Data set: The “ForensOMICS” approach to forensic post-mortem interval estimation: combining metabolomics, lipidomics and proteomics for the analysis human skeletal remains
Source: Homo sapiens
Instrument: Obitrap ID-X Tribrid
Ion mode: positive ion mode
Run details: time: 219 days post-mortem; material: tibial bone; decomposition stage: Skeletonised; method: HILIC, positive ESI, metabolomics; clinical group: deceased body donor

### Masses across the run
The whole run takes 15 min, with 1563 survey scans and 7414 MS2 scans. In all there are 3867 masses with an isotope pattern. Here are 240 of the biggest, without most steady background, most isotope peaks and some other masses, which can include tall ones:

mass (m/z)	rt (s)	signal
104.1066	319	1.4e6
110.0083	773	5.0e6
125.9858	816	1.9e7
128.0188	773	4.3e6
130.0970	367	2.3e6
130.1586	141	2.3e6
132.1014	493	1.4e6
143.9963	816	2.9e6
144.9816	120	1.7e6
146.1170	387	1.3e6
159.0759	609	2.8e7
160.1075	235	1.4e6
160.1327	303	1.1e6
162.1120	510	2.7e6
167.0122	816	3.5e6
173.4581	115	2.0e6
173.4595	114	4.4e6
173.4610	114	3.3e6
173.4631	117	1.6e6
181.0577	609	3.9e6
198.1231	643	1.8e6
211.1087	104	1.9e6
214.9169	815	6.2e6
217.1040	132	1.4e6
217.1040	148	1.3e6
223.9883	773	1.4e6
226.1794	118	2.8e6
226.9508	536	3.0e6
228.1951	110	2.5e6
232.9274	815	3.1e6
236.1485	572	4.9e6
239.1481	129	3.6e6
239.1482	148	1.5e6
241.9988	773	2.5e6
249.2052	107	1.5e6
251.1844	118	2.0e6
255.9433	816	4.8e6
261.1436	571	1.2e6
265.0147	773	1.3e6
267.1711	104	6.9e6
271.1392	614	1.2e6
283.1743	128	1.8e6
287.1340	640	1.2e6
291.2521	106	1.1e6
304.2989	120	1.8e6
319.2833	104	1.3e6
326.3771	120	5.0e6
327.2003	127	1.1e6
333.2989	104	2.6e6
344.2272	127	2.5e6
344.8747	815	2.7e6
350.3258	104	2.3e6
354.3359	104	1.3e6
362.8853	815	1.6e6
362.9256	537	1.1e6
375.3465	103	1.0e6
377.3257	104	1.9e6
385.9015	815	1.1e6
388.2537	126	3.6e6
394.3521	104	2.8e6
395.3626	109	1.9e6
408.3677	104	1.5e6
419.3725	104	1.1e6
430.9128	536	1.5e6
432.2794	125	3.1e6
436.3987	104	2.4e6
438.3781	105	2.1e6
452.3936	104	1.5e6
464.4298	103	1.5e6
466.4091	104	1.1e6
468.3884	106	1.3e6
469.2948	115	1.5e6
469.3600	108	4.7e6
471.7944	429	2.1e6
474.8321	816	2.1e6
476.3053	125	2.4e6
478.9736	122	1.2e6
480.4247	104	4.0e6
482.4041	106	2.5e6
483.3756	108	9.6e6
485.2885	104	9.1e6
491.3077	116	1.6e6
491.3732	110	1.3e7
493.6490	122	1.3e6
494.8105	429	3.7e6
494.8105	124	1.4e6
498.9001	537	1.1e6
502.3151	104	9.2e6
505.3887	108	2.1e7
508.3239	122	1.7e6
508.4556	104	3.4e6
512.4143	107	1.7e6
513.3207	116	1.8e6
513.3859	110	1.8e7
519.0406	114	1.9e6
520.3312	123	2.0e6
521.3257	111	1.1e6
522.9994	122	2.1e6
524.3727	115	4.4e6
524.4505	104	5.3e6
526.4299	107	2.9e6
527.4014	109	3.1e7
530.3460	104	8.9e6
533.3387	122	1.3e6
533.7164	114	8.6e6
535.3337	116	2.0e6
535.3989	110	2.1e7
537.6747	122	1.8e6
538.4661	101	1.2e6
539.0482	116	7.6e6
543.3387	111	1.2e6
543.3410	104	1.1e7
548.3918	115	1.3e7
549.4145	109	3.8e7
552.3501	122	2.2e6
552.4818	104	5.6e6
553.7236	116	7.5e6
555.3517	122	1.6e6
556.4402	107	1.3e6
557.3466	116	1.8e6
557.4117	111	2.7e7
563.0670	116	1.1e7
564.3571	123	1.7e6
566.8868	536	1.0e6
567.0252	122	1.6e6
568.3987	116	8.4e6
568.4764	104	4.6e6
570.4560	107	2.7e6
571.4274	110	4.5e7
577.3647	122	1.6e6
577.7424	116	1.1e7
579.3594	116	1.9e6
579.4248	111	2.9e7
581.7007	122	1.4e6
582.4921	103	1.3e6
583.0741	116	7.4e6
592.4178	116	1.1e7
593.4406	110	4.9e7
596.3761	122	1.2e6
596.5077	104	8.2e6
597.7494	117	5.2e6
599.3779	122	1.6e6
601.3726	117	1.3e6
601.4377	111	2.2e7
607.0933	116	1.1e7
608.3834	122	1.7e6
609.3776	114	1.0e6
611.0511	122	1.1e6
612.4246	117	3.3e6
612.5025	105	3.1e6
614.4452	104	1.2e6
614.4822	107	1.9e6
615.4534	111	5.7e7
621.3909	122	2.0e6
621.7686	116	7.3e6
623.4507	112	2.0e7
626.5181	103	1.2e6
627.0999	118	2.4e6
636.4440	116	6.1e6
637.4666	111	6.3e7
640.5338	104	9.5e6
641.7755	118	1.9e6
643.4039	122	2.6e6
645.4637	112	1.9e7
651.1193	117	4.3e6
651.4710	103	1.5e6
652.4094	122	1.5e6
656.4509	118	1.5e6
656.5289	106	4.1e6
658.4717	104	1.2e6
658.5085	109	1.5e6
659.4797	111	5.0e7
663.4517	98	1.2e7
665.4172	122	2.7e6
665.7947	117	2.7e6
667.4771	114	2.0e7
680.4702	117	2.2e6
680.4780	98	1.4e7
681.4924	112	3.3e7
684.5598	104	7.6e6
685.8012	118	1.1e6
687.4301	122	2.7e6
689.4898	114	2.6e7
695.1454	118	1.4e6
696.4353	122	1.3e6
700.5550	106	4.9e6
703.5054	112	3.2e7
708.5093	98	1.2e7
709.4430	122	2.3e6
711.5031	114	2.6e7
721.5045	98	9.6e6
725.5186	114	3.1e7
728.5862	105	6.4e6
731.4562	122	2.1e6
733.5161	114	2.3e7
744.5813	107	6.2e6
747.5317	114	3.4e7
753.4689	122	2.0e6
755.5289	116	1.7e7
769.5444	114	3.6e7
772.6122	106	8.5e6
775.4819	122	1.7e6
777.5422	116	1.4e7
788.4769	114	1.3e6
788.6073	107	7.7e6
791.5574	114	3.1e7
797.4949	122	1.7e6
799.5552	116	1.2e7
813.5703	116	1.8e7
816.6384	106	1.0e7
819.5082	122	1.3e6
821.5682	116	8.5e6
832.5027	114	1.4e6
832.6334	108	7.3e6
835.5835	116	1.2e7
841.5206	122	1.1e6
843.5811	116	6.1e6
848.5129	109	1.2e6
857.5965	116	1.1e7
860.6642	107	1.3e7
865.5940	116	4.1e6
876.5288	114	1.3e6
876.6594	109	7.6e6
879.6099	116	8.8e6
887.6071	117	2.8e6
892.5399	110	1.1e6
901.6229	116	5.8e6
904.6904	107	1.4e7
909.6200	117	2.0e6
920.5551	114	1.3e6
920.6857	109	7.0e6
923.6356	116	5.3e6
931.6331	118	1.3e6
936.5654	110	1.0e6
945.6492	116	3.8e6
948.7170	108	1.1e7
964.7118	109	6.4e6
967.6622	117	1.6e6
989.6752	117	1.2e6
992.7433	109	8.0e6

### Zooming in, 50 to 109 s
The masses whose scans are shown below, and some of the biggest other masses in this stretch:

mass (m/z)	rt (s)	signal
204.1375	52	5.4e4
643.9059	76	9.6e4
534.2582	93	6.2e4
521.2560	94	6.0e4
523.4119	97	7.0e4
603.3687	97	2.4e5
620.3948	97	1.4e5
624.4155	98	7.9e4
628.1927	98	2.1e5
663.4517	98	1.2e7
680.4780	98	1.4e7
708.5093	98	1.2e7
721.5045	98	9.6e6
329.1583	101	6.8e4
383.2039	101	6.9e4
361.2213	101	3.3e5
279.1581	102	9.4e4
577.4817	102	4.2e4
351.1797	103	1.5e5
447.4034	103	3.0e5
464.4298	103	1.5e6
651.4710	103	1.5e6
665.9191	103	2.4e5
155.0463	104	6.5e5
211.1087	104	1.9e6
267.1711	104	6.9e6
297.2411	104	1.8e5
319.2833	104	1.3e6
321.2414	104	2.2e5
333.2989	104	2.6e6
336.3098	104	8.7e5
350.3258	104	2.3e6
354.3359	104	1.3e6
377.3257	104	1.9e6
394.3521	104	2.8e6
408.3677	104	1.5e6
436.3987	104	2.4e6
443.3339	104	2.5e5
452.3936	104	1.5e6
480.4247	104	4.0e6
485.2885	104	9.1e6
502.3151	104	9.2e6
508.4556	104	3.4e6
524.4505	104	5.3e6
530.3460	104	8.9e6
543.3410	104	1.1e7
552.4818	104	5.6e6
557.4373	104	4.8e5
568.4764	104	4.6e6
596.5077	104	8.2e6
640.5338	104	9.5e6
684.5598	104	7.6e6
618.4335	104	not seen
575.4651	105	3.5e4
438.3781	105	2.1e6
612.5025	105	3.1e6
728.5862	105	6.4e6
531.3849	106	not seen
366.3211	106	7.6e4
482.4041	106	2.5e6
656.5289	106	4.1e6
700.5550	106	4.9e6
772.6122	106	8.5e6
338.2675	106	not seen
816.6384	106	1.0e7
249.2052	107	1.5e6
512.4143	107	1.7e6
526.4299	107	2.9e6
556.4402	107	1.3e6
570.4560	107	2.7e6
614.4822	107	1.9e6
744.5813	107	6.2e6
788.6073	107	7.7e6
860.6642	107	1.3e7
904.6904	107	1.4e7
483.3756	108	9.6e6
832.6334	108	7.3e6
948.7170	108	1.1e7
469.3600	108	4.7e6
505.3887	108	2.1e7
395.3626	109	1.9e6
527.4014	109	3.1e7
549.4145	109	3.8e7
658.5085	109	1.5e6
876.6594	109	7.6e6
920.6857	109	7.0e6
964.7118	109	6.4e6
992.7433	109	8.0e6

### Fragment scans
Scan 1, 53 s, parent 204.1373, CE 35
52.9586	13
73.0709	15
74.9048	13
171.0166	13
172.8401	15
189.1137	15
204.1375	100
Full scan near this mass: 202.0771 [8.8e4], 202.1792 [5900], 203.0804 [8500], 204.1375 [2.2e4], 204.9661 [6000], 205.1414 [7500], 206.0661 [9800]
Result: Ion formula probably C13H18NO+. This scan alone may not settle the call.

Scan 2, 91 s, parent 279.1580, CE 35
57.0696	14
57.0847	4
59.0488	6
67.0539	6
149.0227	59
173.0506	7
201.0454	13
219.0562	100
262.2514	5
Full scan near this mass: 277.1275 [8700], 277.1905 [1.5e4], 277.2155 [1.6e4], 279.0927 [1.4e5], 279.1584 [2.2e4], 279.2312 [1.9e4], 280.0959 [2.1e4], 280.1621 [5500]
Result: Ion formula C16H23O4+; adduct and structure open. The spectrum may be mixed.

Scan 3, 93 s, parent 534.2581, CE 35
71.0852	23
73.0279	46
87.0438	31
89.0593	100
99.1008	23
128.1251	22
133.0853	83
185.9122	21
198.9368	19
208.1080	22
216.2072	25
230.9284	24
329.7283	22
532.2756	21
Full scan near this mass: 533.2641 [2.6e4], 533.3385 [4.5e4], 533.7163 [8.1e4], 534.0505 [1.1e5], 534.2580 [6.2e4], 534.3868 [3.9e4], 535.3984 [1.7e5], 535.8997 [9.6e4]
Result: Candidate ion formulas, none certain: C30H36N3O6+, score 0.23. The spectrum may be mixed.

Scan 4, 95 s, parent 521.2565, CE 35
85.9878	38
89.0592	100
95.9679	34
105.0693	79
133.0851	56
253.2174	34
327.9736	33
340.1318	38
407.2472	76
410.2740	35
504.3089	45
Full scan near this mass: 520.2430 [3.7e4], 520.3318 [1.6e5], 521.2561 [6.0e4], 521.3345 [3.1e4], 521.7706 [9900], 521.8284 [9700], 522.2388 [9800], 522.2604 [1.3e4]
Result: Ion formula probably C22H42NaO12+. Another ion of the same compound would help confirm this.

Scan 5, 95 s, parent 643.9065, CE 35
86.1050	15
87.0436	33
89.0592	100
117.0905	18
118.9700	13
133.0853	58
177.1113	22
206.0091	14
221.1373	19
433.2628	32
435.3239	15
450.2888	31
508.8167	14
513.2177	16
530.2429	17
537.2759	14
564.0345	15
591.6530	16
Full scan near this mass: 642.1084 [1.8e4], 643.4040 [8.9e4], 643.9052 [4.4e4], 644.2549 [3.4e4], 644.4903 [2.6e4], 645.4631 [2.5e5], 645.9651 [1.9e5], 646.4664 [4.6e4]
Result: Unknown. The spectrum may be mixed.

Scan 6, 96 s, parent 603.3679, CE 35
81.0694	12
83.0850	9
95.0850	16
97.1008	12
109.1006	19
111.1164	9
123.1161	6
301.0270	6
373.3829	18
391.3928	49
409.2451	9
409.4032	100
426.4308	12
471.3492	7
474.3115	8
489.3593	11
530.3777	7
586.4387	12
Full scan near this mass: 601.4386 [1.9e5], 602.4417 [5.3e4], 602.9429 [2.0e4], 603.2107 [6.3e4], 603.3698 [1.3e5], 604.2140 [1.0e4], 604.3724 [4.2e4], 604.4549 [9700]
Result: Ion formula probably C26H55N2O13+. Another ion of the same compound would help confirm this.

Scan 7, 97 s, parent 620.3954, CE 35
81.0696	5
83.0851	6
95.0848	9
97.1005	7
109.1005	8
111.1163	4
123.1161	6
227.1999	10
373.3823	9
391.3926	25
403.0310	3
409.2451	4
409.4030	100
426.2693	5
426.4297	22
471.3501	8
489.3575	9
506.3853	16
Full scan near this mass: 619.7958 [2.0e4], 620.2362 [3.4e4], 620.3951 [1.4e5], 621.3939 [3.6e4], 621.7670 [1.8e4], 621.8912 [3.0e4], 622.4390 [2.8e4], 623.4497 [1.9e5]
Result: Not annotated.

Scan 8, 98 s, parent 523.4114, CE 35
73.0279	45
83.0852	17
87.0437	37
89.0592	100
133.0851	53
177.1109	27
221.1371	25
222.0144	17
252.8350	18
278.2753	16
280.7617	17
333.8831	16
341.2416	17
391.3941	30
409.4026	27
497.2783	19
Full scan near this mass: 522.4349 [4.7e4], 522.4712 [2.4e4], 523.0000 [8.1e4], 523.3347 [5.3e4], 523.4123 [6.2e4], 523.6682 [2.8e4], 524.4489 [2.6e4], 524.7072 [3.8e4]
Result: Candidate ion formulas, none certain: C28H60O6P+, score 0.32. The spectrum may be mixed.

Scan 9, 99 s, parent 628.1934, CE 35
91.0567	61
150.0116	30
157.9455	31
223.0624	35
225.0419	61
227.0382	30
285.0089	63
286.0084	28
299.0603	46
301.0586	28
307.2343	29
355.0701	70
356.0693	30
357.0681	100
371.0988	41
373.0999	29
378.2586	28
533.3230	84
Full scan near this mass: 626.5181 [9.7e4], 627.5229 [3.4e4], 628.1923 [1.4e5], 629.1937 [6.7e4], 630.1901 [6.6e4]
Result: Reads as siloxane background ion. This scan alone may not settle the call. Confidence 0.93.

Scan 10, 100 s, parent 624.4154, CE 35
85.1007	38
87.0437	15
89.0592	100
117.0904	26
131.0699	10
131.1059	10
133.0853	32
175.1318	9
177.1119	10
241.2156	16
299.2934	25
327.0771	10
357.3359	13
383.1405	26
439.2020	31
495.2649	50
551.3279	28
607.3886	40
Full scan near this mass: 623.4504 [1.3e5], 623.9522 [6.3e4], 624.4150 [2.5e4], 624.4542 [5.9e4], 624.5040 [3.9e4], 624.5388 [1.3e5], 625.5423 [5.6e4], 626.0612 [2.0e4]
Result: Neutral losses: NH3 to 607.3886. The spectrum may be mixed.

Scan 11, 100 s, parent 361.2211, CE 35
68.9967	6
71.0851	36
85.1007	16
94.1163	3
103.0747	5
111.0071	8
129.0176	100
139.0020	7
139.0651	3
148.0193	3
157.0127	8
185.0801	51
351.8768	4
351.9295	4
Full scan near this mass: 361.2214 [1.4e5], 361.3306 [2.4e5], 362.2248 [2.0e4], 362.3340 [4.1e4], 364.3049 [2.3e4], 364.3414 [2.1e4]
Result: Likely Tributyl citrate, CCCCOC(=O)CC(O)(CC(=O)OCCCC)C(=O)OCCCC or a close isomer (C18H32O7, [M+H]+). Confidence 0.90. Likely class: Carboxylic acids and derivatives. The spectrum may be mixed.
Peak formulas, by exact mass: 185.0801 = C9H13O4+; 157.0127 = C6H5O5+; 129.0176 = C5H5O4+; 111.0071 = C5H3O3+; 103.0747 = C5H11O2+; 85.1007 = C6H13+; 71.0851 = C5H11+; 68.9967 = C3HO2+
Chance of each structure for C18H32O7 [M+H]+: 0.49 Tributyl citrate, CCCCOC(=O)CC(O)(CC(=O)OCCCC)C(=O)OCCCC; 0.06 tris(2-methylpropyl) 2-hydroxypropane-1,2,3-tricarboxylate, CC(C)COC(=O)CC(O)(CC(=O)OCC(C)C)C(=O)OCC(C)C; 0.05 dibutyl 2-(1-butylperoxyethenyl)-2-hydroxybutanedioate, C=C(OOCCCC)C(O)(CC(=O)OCCCC)C(=O)OCCCC; 0.40 something else

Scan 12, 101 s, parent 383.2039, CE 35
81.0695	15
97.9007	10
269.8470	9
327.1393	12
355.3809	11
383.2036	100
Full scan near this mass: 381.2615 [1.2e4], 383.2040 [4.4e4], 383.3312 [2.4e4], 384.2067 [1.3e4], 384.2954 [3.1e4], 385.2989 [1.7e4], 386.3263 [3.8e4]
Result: Elutes with scan 11, and together they fit one molecule, C18H32O7, as [M+H]+ there and [M+Na]+ here. That would make the ion C18H32NaO7+.

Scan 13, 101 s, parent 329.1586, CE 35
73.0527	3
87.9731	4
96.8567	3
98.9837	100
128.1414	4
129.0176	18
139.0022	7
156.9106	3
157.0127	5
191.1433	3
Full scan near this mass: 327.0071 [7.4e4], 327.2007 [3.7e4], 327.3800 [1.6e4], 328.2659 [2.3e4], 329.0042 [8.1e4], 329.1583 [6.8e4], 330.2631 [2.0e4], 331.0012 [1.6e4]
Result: Unassigned. The spectrum may be mixed.

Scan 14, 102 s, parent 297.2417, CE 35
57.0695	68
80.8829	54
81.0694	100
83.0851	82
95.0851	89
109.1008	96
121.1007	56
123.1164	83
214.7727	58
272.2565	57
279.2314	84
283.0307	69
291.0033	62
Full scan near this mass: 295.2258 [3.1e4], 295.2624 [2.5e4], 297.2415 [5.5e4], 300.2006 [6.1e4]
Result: Ion C18H33O3+, likely [M+H]+ of C18H32O3; structure open. Confidence 0.78.
Peak formulas, by exact mass: 123.1164 = C9H15+; 121.1007 = C9H13+; 109.1008 = C8H13+; 95.0851 = C7H11+; 83.0851 = C6H11+; 81.0694 = C6H9+; 57.0695 = C4H9+

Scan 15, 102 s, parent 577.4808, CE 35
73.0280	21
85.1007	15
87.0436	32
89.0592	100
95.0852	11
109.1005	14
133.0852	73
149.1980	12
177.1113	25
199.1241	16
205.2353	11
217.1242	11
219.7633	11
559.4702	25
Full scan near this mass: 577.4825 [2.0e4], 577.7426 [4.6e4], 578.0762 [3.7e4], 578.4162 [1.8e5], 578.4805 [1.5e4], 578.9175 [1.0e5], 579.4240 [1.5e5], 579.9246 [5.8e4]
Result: Ion formula probably C36H65O5+. This scan alone may not settle the call. Confidence 0.81. The spectrum may be mixed.
Peak formulas, by exact mass: 559.4702 = C36H63O4+ loss of H2O; 109.1005 = C8H13+; 95.0852 = C7H11+; 87.0436 = C4H7O2+; 85.1007 = C6H13+; 73.0280 = C3H5O2+

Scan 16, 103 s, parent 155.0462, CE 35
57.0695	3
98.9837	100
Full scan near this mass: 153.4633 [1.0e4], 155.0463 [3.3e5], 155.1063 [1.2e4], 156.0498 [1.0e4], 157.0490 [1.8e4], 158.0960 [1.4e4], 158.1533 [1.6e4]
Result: Ion C4H12O4P+, likely [M+H]+ of C4H11O4P; structure open. Confidence 0.87.
Peak formulas, by exact mass: 98.9837 = H4O4P+ loss of C4H8

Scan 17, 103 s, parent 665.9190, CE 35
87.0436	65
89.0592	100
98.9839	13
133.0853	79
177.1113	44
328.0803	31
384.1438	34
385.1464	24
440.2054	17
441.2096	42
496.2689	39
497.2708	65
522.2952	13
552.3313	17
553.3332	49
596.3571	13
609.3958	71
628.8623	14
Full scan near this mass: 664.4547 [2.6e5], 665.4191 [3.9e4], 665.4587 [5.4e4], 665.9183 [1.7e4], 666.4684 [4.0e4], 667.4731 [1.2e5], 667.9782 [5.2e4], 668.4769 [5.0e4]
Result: Unassigned. The spectrum may be mixed.

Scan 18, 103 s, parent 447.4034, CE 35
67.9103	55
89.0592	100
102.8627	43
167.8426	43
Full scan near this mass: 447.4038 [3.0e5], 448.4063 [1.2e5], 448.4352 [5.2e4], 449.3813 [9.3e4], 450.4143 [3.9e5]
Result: Ion formula probably C26H55O5+. This scan alone may not settle the call. Some main peaks are unassigned, so the spectrum may be mixed.

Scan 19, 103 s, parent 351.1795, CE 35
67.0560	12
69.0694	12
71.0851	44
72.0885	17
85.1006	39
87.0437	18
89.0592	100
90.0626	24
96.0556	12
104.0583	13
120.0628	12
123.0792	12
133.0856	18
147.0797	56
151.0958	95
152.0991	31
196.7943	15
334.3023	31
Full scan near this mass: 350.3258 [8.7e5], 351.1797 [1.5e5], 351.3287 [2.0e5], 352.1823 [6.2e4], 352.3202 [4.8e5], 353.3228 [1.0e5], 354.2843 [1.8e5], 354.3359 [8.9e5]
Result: Ion formula probably C19H27O6+. This spectrum alone may not be enough to confirm it. Confidence 0.57. The spectrum may be mixed.
Peak formulas, by exact mass: 151.0958 = C6H15O4+; 147.0797 = C10H11O+; 133.0856 = C6H13O3+; 123.0792 = C8H11O+; 89.0592 = C4H9O2+; 87.0437 = C4H7O2+; 85.1006 = C6H13+; 71.0851 = C5H11+; 69.0694 = C5H9+

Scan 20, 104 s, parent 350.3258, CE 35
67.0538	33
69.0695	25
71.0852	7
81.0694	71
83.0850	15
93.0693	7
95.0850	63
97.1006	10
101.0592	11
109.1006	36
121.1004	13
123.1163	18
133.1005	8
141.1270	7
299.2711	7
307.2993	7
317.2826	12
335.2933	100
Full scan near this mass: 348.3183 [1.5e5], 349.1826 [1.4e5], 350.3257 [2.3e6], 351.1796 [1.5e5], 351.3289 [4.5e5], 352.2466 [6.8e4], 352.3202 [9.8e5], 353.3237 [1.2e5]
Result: Ion formula C19H44NO4+; adduct and structure open. Confidence 0.97. Likely class: Organooxygen compounds. Another ion of the same compound would help confirm this.
Peak formulas, by exact mass: 141.1270 = C9H17O+; 133.1005 = C10H13+; 123.1163 = C9H15+; 121.1004 = C9H13+; 109.1006 = C8H13+; 101.0592 = C5H9O2+; 97.1006 = C7H13+; 95.0850 = C7H11+; 93.0693 = C7H9+; 83.0850 = C6H11+; 81.0694 = C6H9+; 71.0852 = C5H11+; 69.0695 = C5H9+; 67.0538 = C5H7+

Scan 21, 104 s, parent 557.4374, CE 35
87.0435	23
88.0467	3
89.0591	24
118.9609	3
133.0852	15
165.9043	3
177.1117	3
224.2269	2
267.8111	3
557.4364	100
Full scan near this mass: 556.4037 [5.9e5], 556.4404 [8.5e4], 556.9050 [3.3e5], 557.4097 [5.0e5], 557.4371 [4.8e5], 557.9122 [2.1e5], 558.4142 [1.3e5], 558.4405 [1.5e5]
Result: No annotation. The spectrum may be mixed.

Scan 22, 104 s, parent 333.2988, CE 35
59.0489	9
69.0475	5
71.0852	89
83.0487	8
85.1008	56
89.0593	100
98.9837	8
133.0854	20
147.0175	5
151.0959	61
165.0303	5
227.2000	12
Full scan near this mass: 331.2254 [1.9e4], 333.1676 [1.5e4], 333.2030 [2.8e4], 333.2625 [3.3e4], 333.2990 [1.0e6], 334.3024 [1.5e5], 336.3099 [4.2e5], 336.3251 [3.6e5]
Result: [M+H]+ of C19H40O4; a weak lead is 2-[2-(2-tridecoxyethoxy)ethoxy]ethanol, CCCCCCCCCCCCCOCCOCCOCCO or something close to it. Confidence 0.61. Likely class: Organooxygen compounds.
Peak formulas, by exact mass: 151.0959 = C6H15O4+; 85.1008 = C6H13+; 83.0487 = C5H7O+; 71.0852 = C5H11+; 59.0489 = C3H7O+

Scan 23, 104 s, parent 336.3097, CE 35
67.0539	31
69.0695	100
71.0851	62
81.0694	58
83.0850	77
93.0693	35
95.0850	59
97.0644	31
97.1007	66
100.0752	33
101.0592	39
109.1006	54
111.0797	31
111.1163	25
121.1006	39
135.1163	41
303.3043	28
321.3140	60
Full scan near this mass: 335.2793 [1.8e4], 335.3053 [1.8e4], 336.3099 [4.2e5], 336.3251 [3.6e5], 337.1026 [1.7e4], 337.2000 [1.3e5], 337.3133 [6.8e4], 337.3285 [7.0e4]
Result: Ion formula probably C18H42NO4+. Confidence 0.77.
Peak formulas, by exact mass: 135.1163 = C10H15+; 121.1006 = C9H13+; 111.1163 = C8H15+; 111.0797 = C7H11O+; 109.1006 = C8H13+; 101.0592 = C5H9O2+; 97.1007 = C7H13+; 97.0644 = C6H9O+; 95.0850 = C7H11+; 93.0693 = C7H9+; 83.0850 = C6H11+; 81.0694 = C6H9+; 71.0851 = C5H11+; 69.0695 = C5H9+; 67.0539 = C5H7+

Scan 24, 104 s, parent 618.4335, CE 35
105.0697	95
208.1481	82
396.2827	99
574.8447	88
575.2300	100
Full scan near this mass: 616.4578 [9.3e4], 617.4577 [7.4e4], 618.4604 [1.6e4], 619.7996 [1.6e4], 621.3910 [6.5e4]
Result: Ion formula probably C36H60NO7+. This scan alone may not settle the call.

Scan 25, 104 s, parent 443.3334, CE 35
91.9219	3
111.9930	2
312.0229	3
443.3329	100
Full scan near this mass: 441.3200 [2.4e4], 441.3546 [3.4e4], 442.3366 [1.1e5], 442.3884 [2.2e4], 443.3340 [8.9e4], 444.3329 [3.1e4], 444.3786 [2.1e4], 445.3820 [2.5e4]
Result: Ion formula C23H48NaO6+; adduct and structure open. Another ion of the same compound would help confirm this.

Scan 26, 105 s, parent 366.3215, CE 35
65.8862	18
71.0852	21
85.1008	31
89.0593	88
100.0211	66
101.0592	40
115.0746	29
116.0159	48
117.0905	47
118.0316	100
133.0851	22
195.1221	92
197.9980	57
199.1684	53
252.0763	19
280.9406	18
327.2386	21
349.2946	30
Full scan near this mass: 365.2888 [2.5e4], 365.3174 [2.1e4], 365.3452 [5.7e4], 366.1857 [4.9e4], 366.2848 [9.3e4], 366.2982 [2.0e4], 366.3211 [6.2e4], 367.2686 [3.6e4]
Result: Ion formula probably C19H44NO5+. This scan alone may not settle the call. Confidence 0.83. The spectrum may be mixed.
Peak formulas, by exact mass: 199.1684 = C12H23O2+; 195.1221 = C8H19O5+; 117.0905 = C6H13O2+; 115.0746 = C6H11O2+; 101.0592 = C5H9O2+; 85.1008 = C6H13+; 71.0852 = C5H11+

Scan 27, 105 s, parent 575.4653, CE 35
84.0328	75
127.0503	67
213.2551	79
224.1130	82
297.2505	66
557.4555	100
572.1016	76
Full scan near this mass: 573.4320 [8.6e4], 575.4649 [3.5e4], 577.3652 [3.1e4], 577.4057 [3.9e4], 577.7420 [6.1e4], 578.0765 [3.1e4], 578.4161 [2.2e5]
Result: Ion formula probably C36H63O5+. This scan alone may not settle the call. Some main peaks are unassigned, so the spectrum may be mixed.

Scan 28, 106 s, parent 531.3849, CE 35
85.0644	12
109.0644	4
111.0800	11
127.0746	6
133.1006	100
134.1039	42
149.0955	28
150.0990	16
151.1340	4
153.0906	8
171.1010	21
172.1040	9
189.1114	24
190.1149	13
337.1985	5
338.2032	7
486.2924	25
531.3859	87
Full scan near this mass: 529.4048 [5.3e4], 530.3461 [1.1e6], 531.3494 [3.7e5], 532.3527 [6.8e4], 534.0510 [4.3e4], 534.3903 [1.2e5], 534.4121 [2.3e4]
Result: No confident match or formula.

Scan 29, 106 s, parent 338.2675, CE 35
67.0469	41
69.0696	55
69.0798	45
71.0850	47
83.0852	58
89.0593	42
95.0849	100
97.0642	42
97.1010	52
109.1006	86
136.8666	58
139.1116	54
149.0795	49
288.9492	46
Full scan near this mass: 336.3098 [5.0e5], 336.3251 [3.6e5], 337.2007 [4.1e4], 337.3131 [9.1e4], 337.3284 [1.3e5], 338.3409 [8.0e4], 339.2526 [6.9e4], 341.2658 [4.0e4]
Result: Ion formula probably C20H36NO3+. Confidence 0.90.
Peak formulas, by exact mass: 139.1116 = C9H15O+; 109.1006 = C8H13+; 97.1010 = C7H13+; 97.0642 = C6H9O+; 95.0849 = C7H11+; 83.0852 = C6H11+; 71.0850 = C5H11+; 69.0696 = C5H9+

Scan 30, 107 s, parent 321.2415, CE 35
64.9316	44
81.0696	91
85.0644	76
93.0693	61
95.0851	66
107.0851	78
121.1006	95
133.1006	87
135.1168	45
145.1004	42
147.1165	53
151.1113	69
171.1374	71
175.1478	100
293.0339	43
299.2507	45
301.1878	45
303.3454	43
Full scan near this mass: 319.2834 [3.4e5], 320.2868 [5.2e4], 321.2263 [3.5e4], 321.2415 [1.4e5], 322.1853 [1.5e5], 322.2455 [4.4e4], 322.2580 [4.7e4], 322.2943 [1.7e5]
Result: Ion C20H33O3+, likely [M+H]+ of C20H32O3; structure open. Confidence 0.73.
Peak formulas, by exact mass: 175.1478 = C13H19+; 171.1374 = C10H19O2+; 151.1113 = C10H15O+; 147.1165 = C11H15+; 145.1004 = C11H13+; 135.1168 = C10H15+; 133.1006 = C10H13+; 121.1006 = C9H13+; 107.0851 = C8H11+; 95.0851 = C7H11+; 93.0693 = C7H9+; 85.0644 = C5H9O+; 81.0696 = C6H9+

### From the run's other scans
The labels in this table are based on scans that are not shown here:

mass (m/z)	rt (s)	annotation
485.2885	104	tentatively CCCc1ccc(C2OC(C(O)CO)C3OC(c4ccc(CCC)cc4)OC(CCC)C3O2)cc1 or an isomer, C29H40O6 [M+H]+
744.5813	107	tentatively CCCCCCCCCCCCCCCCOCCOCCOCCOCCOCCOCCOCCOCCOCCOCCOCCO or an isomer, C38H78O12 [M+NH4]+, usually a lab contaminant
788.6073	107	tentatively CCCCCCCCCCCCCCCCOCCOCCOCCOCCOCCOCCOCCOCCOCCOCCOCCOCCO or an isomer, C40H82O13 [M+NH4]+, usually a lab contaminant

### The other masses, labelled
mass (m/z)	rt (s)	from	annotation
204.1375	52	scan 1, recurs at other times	tentatively C13H18NO+ (perhaps background, or a peak's tail)
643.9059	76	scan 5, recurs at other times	unknown (perhaps background, or a peak's tail)
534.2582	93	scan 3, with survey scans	probably an isotope peak of 532.2612
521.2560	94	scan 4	tentatively C22H42NaO12+
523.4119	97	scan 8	unknown
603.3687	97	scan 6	tentatively C26H55N2O13+
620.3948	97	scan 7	unknown
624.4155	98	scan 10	unknown
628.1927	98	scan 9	probably a siloxane background ion
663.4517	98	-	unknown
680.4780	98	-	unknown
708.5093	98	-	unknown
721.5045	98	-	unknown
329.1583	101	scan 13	unknown
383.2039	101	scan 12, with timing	probably [M+Na]+ of the molecule that gives 361.2213 (likely Tributyl citrate or an isomer), usually a lab contaminant
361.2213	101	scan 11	likely Tributyl citrate or an isomer, C18H32O7 [M+H]+ (the spectrum may be mixed), usually a lab contaminant
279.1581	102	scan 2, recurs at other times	probably C16H23O4+ (the spectrum may be mixed) (perhaps background, or a peak's tail)
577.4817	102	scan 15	tentatively C36H65O5+ (the spectrum may be mixed)
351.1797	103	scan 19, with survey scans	probably an isotope peak of 349.1826, and not the ion that its scan alone suggests
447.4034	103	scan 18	tentatively C26H55O5+ (the spectrum may be mixed)
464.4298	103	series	probably an ethoxylated polymer, one of a series 44.026 Da apart in neutral mass
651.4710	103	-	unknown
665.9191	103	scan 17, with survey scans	probably an isotope peak of 665.4175
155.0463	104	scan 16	probably C4H11O4P [M+H]+
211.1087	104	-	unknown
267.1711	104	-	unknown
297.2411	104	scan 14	probably C18H32O3 [M+H]+
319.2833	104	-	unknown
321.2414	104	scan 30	probably C20H32O3 [M+H]+
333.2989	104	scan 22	tentatively 2-[2-(2-tridecoxyethoxy)ethoxy]ethanol or an isomer, C19H40O4 [M+H]+, usually a lab contaminant
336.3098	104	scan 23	tentatively C18H42NO4+, in a PEG-type series, so probably a contaminant
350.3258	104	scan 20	probably C19H44NO4+, in a PEG-type series, so probably a contaminant
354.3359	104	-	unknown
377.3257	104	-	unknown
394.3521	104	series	probably an ethoxylated polymer, one of a series 44.026 Da apart in neutral mass
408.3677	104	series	probably an ethoxylated polymer, one of a series 44.026 Da apart in neutral mass
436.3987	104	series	probably an ethoxylated polymer, one of a series 44.026 Da apart in neutral mass
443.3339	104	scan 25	probably C23H48NaO6+, in a PEG-type series, so probably a contaminant
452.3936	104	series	probably an ethoxylated polymer, one of a series 44.026 Da apart in neutral mass
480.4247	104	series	probably an ethoxylated polymer, one of a series 44.026 Da apart in neutral mass
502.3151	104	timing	probably [M+NH4]+ of the molecule that gives 485.2885 (C29H40O6)
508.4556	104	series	probably an ethoxylated polymer, one of a series 44.026 Da apart in neutral mass
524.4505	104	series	probably an ethoxylated polymer, one of a series 44.026 Da apart in neutral mass
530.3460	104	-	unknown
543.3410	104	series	probably an ethoxylated polymer, one of a series 44.026 Da apart in neutral mass
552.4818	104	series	probably an ethoxylated polymer, one of a series 44.026 Da apart in neutral mass
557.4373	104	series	probably an ethoxylated polymer, one of a series 44.026 Da apart in neutral mass
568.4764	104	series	probably an ethoxylated polymer, one of a series 44.026 Da apart in neutral mass
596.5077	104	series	probably an ethoxylated polymer, one of a series 44.026 Da apart in neutral mass
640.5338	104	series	probably an ethoxylated polymer, one of a series 44.026 Da apart in neutral mass
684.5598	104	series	probably an ethoxylated polymer, one of a series 44.026 Da apart in neutral mass
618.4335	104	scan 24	tentatively C36H60NO7+ (not in the survey scan, so doubtful)
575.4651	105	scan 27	tentatively C36H63O5+ (the spectrum may be mixed)
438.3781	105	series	probably an ethoxylated polymer, one of a series 44.026 Da apart in neutral mass
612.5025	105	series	probably an ethoxylated polymer, one of a series 44.026 Da apart in neutral mass
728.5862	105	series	probably an ethoxylated polymer, one of a series 44.026 Da apart in neutral mass
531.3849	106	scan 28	unknown
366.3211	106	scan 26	tentatively C19H44NO5+ (the spectrum may be mixed)
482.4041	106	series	probably an ethoxylated polymer, one of a series 44.026 Da apart in neutral mass
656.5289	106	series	probably an ethoxylated polymer, one of a series 44.026 Da apart in neutral mass
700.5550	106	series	probably an ethoxylated polymer, one of a series 44.026 Da apart in neutral mass
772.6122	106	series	probably an ethoxylated polymer, one of a series 44.026 Da apart in neutral mass
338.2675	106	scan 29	tentatively C20H36NO3+ (not in the survey scan, so doubtful)
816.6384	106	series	probably an ethoxylated polymer, one of a series 44.026 Da apart in neutral mass
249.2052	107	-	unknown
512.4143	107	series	probably an ethoxylated polymer, one of a series 44.026 Da apart in neutral mass
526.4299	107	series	probably an ethoxylated polymer, one of a series 44.026 Da apart in neutral mass
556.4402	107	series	probably an ethoxylated polymer, one of a series 44.026 Da apart in neutral mass
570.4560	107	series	probably an ethoxylated polymer, one of a series 44.026 Da apart in neutral mass
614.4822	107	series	probably an ethoxylated polymer, one of a series 44.026 Da apart in neutral mass
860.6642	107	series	probably an ethoxylated polymer, one of a series 44.026 Da apart in neutral mass
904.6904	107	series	probably an ethoxylated polymer, one of a series 44.026 Da apart in neutral mass
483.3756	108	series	probably an ethoxylated polymer, one of a series 44.026 Da apart in neutral mass
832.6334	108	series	probably an ethoxylated polymer, one of a series 44.026 Da apart in neutral mass
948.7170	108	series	probably an ethoxylated polymer, one of a series 44.026 Da apart in neutral mass
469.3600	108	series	probably an ethoxylated polymer, one of a series 44.026 Da apart in neutral mass
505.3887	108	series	probably an ethoxylated polymer, one of a series 44.026 Da apart in neutral mass
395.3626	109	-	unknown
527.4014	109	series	probably an ethoxylated polymer, one of a series 44.026 Da apart in neutral mass
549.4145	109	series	probably an ethoxylated polymer, one of a series 44.026 Da apart in neutral mass
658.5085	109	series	probably an ethoxylated polymer, one of a series 44.026 Da apart in neutral mass
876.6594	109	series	probably an ethoxylated polymer, one of a series 44.026 Da apart in neutral mass
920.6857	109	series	probably an ethoxylated polymer, one of a series 44.026 Da apart in neutral mass
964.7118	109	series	probably an ethoxylated polymer, one of a series 44.026 Da apart in neutral mass
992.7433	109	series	probably an ethoxylated polymer, one of a series 44.026 Da apart in neutral mass

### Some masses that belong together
- At 101 s, 2 masses probably come from one molecule, likely Tributyl citrate or an isomer (C18H32O7), usually a lab contaminant: 361.2213 [M+H]+ and 383.2039 [M+Na]+.
- At 104 s, 2 masses probably come from one molecule, tentatively CCCc1ccc(C2OC(C(O)CO)C3OC(c4ccc(CCC)cc4)OC(CCC)C3O2)cc1 or an isomer (C29H40O6): 485.2885 [M+H]+ and 502.3151 [M+NH4]+.